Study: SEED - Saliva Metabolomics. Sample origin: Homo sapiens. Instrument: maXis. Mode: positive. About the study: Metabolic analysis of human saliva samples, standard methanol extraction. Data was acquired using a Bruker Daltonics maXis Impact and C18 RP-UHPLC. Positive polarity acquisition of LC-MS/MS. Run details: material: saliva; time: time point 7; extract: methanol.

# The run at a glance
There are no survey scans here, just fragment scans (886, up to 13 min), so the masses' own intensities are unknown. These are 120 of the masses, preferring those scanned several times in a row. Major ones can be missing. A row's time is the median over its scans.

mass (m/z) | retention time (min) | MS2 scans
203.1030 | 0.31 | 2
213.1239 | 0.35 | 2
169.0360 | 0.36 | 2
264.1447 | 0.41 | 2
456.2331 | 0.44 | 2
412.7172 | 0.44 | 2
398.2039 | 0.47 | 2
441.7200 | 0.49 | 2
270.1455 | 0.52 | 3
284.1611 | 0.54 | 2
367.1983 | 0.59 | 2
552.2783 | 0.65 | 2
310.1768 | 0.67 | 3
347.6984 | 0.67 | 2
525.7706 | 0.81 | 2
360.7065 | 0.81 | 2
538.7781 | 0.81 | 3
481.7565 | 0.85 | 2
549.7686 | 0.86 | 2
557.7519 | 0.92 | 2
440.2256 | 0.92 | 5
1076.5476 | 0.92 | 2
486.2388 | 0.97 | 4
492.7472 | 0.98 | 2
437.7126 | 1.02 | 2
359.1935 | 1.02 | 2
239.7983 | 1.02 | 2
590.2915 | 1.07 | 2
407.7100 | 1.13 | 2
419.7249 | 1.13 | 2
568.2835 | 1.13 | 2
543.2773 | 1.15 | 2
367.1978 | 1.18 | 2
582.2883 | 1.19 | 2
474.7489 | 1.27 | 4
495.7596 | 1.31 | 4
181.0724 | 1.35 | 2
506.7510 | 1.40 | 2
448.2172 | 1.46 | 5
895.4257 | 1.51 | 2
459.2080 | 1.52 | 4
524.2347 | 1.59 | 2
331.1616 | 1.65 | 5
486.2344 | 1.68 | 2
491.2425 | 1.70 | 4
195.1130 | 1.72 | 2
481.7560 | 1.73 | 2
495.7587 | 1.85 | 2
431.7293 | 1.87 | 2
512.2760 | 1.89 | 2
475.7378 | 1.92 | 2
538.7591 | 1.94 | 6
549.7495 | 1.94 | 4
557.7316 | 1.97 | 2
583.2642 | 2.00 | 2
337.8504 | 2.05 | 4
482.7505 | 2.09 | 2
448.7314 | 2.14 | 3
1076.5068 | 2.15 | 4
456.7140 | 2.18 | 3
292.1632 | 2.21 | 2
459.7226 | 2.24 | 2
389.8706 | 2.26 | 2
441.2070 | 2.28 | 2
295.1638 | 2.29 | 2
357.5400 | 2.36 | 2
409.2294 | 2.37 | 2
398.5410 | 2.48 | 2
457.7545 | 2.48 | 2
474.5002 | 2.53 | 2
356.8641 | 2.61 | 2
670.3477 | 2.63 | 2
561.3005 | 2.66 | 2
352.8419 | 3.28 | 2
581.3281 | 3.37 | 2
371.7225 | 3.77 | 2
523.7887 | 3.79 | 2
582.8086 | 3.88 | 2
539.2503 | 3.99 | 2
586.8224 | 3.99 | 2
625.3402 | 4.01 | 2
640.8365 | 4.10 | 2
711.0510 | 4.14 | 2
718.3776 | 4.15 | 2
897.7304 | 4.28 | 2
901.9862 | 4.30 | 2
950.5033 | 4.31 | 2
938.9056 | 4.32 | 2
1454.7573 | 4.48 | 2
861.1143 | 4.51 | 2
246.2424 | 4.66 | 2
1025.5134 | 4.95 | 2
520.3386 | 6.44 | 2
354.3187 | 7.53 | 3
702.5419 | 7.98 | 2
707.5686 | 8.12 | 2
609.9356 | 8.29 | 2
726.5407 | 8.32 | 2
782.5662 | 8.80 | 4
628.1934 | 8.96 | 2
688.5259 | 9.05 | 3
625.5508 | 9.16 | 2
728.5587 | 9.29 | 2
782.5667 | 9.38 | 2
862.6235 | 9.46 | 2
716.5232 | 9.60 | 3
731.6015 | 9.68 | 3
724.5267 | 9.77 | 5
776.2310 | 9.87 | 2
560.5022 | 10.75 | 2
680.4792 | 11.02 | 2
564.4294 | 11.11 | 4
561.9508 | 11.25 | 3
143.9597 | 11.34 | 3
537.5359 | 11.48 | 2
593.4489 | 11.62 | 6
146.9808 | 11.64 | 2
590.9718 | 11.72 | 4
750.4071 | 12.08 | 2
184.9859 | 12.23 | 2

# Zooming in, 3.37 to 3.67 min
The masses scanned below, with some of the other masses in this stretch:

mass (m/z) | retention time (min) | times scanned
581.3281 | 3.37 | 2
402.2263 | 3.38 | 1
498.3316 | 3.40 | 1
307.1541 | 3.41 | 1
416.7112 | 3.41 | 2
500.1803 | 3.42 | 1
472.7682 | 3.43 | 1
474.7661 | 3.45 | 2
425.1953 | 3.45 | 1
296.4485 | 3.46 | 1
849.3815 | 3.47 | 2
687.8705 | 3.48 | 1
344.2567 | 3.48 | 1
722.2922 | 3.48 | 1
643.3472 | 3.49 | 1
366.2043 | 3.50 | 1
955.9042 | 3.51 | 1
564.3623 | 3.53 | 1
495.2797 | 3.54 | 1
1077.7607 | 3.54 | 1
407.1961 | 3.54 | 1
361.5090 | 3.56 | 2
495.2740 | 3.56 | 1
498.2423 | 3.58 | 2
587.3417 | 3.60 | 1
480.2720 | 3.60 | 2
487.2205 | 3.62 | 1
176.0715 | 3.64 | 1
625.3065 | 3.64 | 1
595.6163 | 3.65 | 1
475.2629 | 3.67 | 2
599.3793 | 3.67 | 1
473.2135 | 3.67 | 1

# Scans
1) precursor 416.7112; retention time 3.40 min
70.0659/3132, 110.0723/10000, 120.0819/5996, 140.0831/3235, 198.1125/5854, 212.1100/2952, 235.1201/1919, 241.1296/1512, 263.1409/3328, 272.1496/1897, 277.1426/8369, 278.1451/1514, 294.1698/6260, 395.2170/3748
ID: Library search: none. No confident formula. Small ions: 70.0659 C4H8N+. Often a marker: 70.0659 (proline immonium); isomers are possible.

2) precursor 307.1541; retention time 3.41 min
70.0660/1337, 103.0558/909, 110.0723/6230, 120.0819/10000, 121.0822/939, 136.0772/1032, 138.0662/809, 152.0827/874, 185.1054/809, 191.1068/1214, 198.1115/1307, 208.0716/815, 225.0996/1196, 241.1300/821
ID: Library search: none. No confident formula. Small ions: 70.0660 C4H8N+.

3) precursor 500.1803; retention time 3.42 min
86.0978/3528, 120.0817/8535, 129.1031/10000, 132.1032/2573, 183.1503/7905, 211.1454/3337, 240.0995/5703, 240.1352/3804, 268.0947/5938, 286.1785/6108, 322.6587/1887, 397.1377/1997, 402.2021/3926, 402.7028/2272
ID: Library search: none. No confident formula. Neutral losses: H3PO4 to 402.2021. Small ions: 120.0817 C8H10N+, 86.0978 C5H12N+. Often a marker: 120.0817 (phenylalanine immonium), 86.0978 (leucine or isoleucine immonium); isomers are possible.

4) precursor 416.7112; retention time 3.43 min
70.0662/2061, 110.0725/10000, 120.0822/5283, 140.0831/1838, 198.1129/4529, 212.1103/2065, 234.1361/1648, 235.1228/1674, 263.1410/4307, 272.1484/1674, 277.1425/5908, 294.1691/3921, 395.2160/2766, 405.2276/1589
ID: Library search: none. No confident formula. Small ions: 70.0662 C4H8N+. Often a marker: 70.0662 (proline immonium); isomers are possible.

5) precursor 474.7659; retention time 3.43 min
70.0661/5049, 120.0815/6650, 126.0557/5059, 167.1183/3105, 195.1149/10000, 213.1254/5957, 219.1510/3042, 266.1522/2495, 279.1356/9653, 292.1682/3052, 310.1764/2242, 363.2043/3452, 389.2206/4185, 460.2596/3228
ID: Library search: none. No confident formula. Small ions: 120.0815 C8H10N+, 70.0661 C4H8N+. Often a marker: 120.0815 (phenylalanine immonium), 70.0661 (proline immonium); isomers are possible.

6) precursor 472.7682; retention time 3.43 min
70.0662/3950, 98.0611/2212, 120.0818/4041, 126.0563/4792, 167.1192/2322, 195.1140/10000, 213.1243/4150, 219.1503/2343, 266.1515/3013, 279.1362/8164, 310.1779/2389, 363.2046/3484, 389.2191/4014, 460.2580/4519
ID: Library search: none. No confident formula. Small ions: 126.0563 C6H8NO2+, 120.0818 C8H10N+, 70.0662 C4H8N+. Often a marker: 120.0818 (phenylalanine immonium), 70.0662 (proline immonium); isomers are possible.

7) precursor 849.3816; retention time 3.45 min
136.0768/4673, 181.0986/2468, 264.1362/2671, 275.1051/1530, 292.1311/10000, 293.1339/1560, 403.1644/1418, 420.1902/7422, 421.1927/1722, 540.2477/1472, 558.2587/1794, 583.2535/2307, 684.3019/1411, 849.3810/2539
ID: Ion C41H53N8O12+, likely [M+H]+ of C41H52N8O12; structure open. Class: Polypeptides. A better scan would help confirm this.
Candidates for C41H52N8O12 [M+H]+, with the chance of each:
- CC(O)C(NC(=O)C(Cc1ccc(O)cc1)NC(=O)C(CCC(N)=O)NC(=O)C(CCC(N)=O)NC(=O)C(N)Cc1ccc(O)cc1)C(=O)NC(Cc1ccccc1)C(=O)O (in silico): 0.15
- none of these: 0.85
Peak assignments:
- 849.3810 C41H53N8O12+ (precursor)
- 181.0986 C9H13N2O2+
- 136.0768 C8H10NO+

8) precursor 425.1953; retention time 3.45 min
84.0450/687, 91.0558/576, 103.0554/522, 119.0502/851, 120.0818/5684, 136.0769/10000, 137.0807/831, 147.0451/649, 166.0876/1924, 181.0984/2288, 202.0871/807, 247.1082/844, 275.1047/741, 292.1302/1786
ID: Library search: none. No confident formula. Small ions: 120.0818 C8H10N+, 84.0450 C4H6NO+. Often a marker: 120.0818 (phenylalanine immonium); isomers are possible.

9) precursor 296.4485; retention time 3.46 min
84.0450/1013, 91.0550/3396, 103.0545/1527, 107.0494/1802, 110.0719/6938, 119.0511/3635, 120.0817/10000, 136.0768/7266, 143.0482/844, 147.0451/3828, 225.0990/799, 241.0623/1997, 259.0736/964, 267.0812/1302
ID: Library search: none. No confident formula. Small ions: 91.0550 C7H7+, 84.0450 C4H6NO+. Often a marker: 91.0550 (benzyl or tropylium); isomers are possible.

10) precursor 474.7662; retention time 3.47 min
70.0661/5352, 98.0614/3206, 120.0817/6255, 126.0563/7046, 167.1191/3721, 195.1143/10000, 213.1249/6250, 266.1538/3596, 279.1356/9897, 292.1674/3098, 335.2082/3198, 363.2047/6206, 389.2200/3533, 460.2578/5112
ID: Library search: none. No confident formula. Small ions: 126.0563 C6H8NO2+, 120.0817 C8H10N+, 98.0614 C5H8NO+, 70.0661 C4H8N+. Often a marker: 120.0817 (phenylalanine immonium), 70.0661 (proline immonium); isomers are possible.

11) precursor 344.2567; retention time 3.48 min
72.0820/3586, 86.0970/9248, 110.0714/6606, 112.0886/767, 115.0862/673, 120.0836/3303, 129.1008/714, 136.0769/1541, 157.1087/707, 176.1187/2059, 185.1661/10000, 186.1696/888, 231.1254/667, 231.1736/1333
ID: Ion C17H34N3O4+, likely [M+H]+ of C17H33N3O4; structure open. A better scan would help confirm this.
Peak assignments:
- 231.1736 C16H23O+
- 185.1661 C10H21N2O+ (C7H13NO3 lost)
- 176.1187 C10H14N3+
- 136.0769 C8H10NO+
- 129.1008 C6H13N2O+
- 115.0862 C5H11N2O+
- 110.0714 C5H8N3+
- 86.0970 C5H12N+
- 72.0820 C4H10N+

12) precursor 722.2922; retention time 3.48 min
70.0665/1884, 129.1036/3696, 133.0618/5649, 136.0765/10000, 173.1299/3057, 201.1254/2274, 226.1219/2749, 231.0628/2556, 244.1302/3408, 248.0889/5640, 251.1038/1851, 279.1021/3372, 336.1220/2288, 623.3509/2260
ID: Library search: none. No confident formula. Small ions: 70.0665 C4H8N+. Often a marker: 70.0665 (proline immonium); isomers are possible.

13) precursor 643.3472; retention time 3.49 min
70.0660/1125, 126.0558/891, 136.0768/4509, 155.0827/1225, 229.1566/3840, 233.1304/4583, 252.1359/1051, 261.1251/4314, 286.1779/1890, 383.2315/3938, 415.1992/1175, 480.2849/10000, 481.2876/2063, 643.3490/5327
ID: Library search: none. Tentative formulas, best first: C37H47N4O6+ 0.10. Small ions: 70.0660 C4H8N+.

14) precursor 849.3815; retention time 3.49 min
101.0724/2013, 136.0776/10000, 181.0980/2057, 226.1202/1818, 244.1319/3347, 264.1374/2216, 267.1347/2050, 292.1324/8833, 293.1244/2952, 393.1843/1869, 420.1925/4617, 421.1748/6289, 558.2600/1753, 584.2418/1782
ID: Ion C41H53N8O12+, likely [M+H]+ of C41H52N8O12; structure open. A better scan would help confirm this.
Candidates for C41H52N8O12 [M+H]+, with the chance of each:
- CC(O)C(NC(=O)C(Cc1ccc(O)cc1)NC(=O)C(CCC(N)=O)NC(=O)C(CCC(N)=O)NC(=O)C(N)Cc1ccc(O)cc1)C(=O)NC(Cc1ccccc1)C(=O)O (in silico): 0.15
- none of these: 0.85
Peak assignments:
- 226.1202 C10H16N3O3+
- 181.0980 C9H13N2O2+
- 101.0724 C4H9N2O+

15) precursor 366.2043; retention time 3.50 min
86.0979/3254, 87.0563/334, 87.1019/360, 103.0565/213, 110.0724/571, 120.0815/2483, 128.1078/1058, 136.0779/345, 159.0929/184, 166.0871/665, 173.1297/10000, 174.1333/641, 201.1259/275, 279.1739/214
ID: Tentatively Ser-Leu-Phe, CC(C)CC(NC(=O)C(N)CO)C(=O)NC(Cc1ccccc1)C(=O)O or a related isomer (C18H27N3O5, [M+H]+).
Candidates for C18H27N3O5 [M+H]+, with the chance of each:
- Ser-Leu-Phe, CC(C)CC(NC(=O)C(N)CO)C(=O)NC(Cc1ccccc1)C(=O)O: 0.26
- Ser-Ile-Phe, CCC(C)C(NC(=O)C(N)CO)C(=O)NC(Cc1ccccc1)C(=O)O: 0.07
- none of these: 0.67
Peak assignments:
- 173.1297 C8H17N2O2+ (C10H11NO3 lost)
- 166.0871 C9H12NO2+
- 128.1078 C7H14NO+
- 120.0815 C8H10N+
- 110.0724 C5H8N3+
- 86.0979 C5H12N+

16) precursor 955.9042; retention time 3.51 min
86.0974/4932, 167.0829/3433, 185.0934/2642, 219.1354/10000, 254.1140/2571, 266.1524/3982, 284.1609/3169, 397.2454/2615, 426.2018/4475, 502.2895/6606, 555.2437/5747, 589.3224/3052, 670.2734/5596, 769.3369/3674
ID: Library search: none. No confident formula. Small ions: 86.0974 C5H12N+. Often a marker: 86.0974 (leucine or isoleucine immonium); isomers are possible.

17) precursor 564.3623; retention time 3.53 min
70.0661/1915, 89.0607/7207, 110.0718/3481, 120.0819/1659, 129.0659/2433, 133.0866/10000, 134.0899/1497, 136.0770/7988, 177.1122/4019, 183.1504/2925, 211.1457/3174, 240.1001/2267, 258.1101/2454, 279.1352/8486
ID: Composition C24H54NO13+; not identified further. A better scan would help confirm this.
Peak assignments:
- 177.1122 C8H17O4+
- 133.0866 C6H13O3+
- 89.0607 C4H9O2+

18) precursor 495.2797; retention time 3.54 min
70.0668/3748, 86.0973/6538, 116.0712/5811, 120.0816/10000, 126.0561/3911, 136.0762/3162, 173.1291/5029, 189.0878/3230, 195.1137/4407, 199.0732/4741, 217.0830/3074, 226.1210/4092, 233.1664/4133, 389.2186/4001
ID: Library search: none. No confident formula. Small ions: 120.0816 C8H10N+, 116.0712 C5H10NO2+, 86.0973 C5H12N+, 70.0668 C4H8N+. Often a marker: 120.0816 (phenylalanine immonium), 86.0973 (leucine or isoleucine immonium), 70.0668 (proline immonium); isomers are possible.

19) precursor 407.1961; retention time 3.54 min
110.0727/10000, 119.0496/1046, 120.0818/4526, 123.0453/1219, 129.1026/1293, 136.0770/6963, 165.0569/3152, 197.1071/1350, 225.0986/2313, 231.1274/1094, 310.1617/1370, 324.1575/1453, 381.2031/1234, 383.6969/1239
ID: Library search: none. Tentative formulas, best first: C24H27N2O4+ 0.80. The first would be C24H26N2O4 as [M+H]+. Assuming C24H27N2O4+: fragment formulas: 324.1575 C20H22NO3+, 310.1617 C23H20N+, 197.1071 C13H13N2+, 136.0770 C8H10NO+, 129.1026 C6H13N2O+, 123.0453 C7H7O2+, 120.0818 C8H10N+, 119.0496 C8H7O+.

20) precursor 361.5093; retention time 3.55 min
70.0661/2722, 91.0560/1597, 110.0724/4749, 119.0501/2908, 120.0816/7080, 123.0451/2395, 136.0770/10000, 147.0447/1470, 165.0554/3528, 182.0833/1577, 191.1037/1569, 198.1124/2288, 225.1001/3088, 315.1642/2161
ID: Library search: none. No confident formula. Small ions: 120.0816 C8H10N+, 70.0661 C4H8N+. Often a marker: 120.0816 (phenylalanine immonium), 70.0661 (proline immonium); isomers are possible.

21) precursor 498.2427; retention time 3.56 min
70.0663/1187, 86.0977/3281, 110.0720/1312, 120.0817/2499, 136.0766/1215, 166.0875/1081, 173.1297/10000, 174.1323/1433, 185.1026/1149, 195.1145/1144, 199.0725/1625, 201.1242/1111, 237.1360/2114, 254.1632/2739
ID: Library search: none. No confident formula. Small ions: 120.0817 C8H10N+, 86.0977 C5H12N+, 70.0663 C4H8N+. Often a marker: 120.0817 (phenylalanine immonium), 86.0977 (leucine or isoleucine immonium); isomers are possible.

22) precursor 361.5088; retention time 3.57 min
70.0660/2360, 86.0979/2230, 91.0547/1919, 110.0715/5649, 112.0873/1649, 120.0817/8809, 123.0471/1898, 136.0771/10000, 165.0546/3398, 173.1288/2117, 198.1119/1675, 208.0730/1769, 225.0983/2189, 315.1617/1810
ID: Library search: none. No confident formula. Small ions: 120.0817 C8H10N+, 91.0547 C7H7+, 86.0979 C5H12N+, 70.0660 C4H8N+. Often a marker: 120.0817 (phenylalanine immonium), 91.0547 (benzyl or tropylium), 86.0979 (leucine or isoleucine immonium); isomers are possible.

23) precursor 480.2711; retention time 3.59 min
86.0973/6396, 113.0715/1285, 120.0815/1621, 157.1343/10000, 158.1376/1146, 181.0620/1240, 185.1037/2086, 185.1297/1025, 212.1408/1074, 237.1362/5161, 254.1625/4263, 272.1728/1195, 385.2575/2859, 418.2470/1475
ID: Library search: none. No confident formula. Small ions: 120.0815 C8H10N+, 113.0715 C5H9N2O+, 86.0973 C5H12N+. Often a marker: 120.0815 (phenylalanine immonium), 86.0973 (leucine or isoleucine immonium); isomers are possible.

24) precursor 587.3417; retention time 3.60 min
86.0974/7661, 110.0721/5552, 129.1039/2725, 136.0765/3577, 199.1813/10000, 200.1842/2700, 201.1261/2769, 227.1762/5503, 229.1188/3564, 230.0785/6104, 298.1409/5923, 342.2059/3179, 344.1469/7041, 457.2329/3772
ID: Ion C26H47N6O9+, likely [M+H]+ of C26H46N6O9; structure open.
Peak assignments:
- 344.1469 C14H22N3O7+
- 342.2059 C16H28N3O5+
- 298.1409 C13H20N3O5+
- 230.0785 C8H12N3O5+
- 227.1762 C12H23N2O2+
- 199.1813 C11H23N2O+
- 136.0765 C8H10NO+
- 129.1039 C6H13N2O+
- 110.0721 C5H8N3+
- 86.0974 C5H12N+

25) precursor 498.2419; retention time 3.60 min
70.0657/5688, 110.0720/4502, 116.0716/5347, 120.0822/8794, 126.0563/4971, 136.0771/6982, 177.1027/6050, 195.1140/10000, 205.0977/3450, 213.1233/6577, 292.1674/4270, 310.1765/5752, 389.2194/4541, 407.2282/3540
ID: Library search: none. No confident formula. Small ions: 116.0716 C5H10NO2+, 70.0657 C4H8N+. Often a marker: 70.0657 (proline immonium); isomers are possible.

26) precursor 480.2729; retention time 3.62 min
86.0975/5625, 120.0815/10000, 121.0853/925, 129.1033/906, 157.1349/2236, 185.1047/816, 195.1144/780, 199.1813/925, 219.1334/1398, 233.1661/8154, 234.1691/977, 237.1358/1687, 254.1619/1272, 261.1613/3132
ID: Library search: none. No confident formula. Small ions: 157.1349 C8H17N2O+, 120.0815 C8H10N+, 86.0975 C5H12N+. Often a marker: 120.0815 (phenylalanine immonium), 86.0975 (leucine or isoleucine immonium); isomers are possible.

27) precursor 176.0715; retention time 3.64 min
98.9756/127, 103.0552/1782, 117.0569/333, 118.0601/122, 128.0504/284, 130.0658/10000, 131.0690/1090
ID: Likely Indole-3-acetic acid, O=C(O)Cc1c[nH]c2ccccc12 (C10H9NO2, [M+H]+). Class: Indoles and derivatives.
Candidates for C10H9NO2 [M+H]+, with the chance of each:
- Indole-3-acetic acid, O=C(O)Cc1c[nH]c2ccccc12: 0.71
- none of these: 0.29
Peak assignments:
- 130.0658 C9H8N+ indolylmethyl (quinolinium)
- 103.0552 C8H7+ (C2H3NO2 lost)

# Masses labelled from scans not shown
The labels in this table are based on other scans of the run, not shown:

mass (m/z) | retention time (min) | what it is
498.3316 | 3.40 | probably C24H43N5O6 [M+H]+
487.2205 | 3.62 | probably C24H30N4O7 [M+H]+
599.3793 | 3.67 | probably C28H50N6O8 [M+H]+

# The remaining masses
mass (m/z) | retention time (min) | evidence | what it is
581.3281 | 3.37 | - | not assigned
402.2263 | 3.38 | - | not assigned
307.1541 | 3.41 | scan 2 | not assigned
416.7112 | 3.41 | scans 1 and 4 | not assigned
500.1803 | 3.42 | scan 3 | not assigned
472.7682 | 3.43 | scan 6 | not assigned
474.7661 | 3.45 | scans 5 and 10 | not assigned
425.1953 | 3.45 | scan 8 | not assigned
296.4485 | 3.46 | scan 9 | not assigned
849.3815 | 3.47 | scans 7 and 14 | probably C41H52N8O12 [M+H]+
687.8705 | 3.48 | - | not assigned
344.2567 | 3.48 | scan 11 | probably C17H33N3O4 [M+H]+
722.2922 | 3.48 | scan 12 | not assigned
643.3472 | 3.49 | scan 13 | not assigned
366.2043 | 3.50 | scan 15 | tentatively Ser-Leu-Phe or an isomer, C18H27N3O5 [M+H]+
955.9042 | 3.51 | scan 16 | not assigned
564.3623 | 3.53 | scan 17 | probably C24H54NO13+
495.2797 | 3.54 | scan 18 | not assigned
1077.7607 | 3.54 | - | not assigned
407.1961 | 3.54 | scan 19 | not assigned
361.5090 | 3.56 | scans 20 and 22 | not assigned
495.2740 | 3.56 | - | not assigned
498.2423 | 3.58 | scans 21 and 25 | not assigned
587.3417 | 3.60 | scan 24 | probably C26H46N6O9 [M+H]+
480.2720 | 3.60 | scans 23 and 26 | not assigned
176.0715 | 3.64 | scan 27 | likely Indole-3-acetic acid, C10H9NO2 [M+H]+
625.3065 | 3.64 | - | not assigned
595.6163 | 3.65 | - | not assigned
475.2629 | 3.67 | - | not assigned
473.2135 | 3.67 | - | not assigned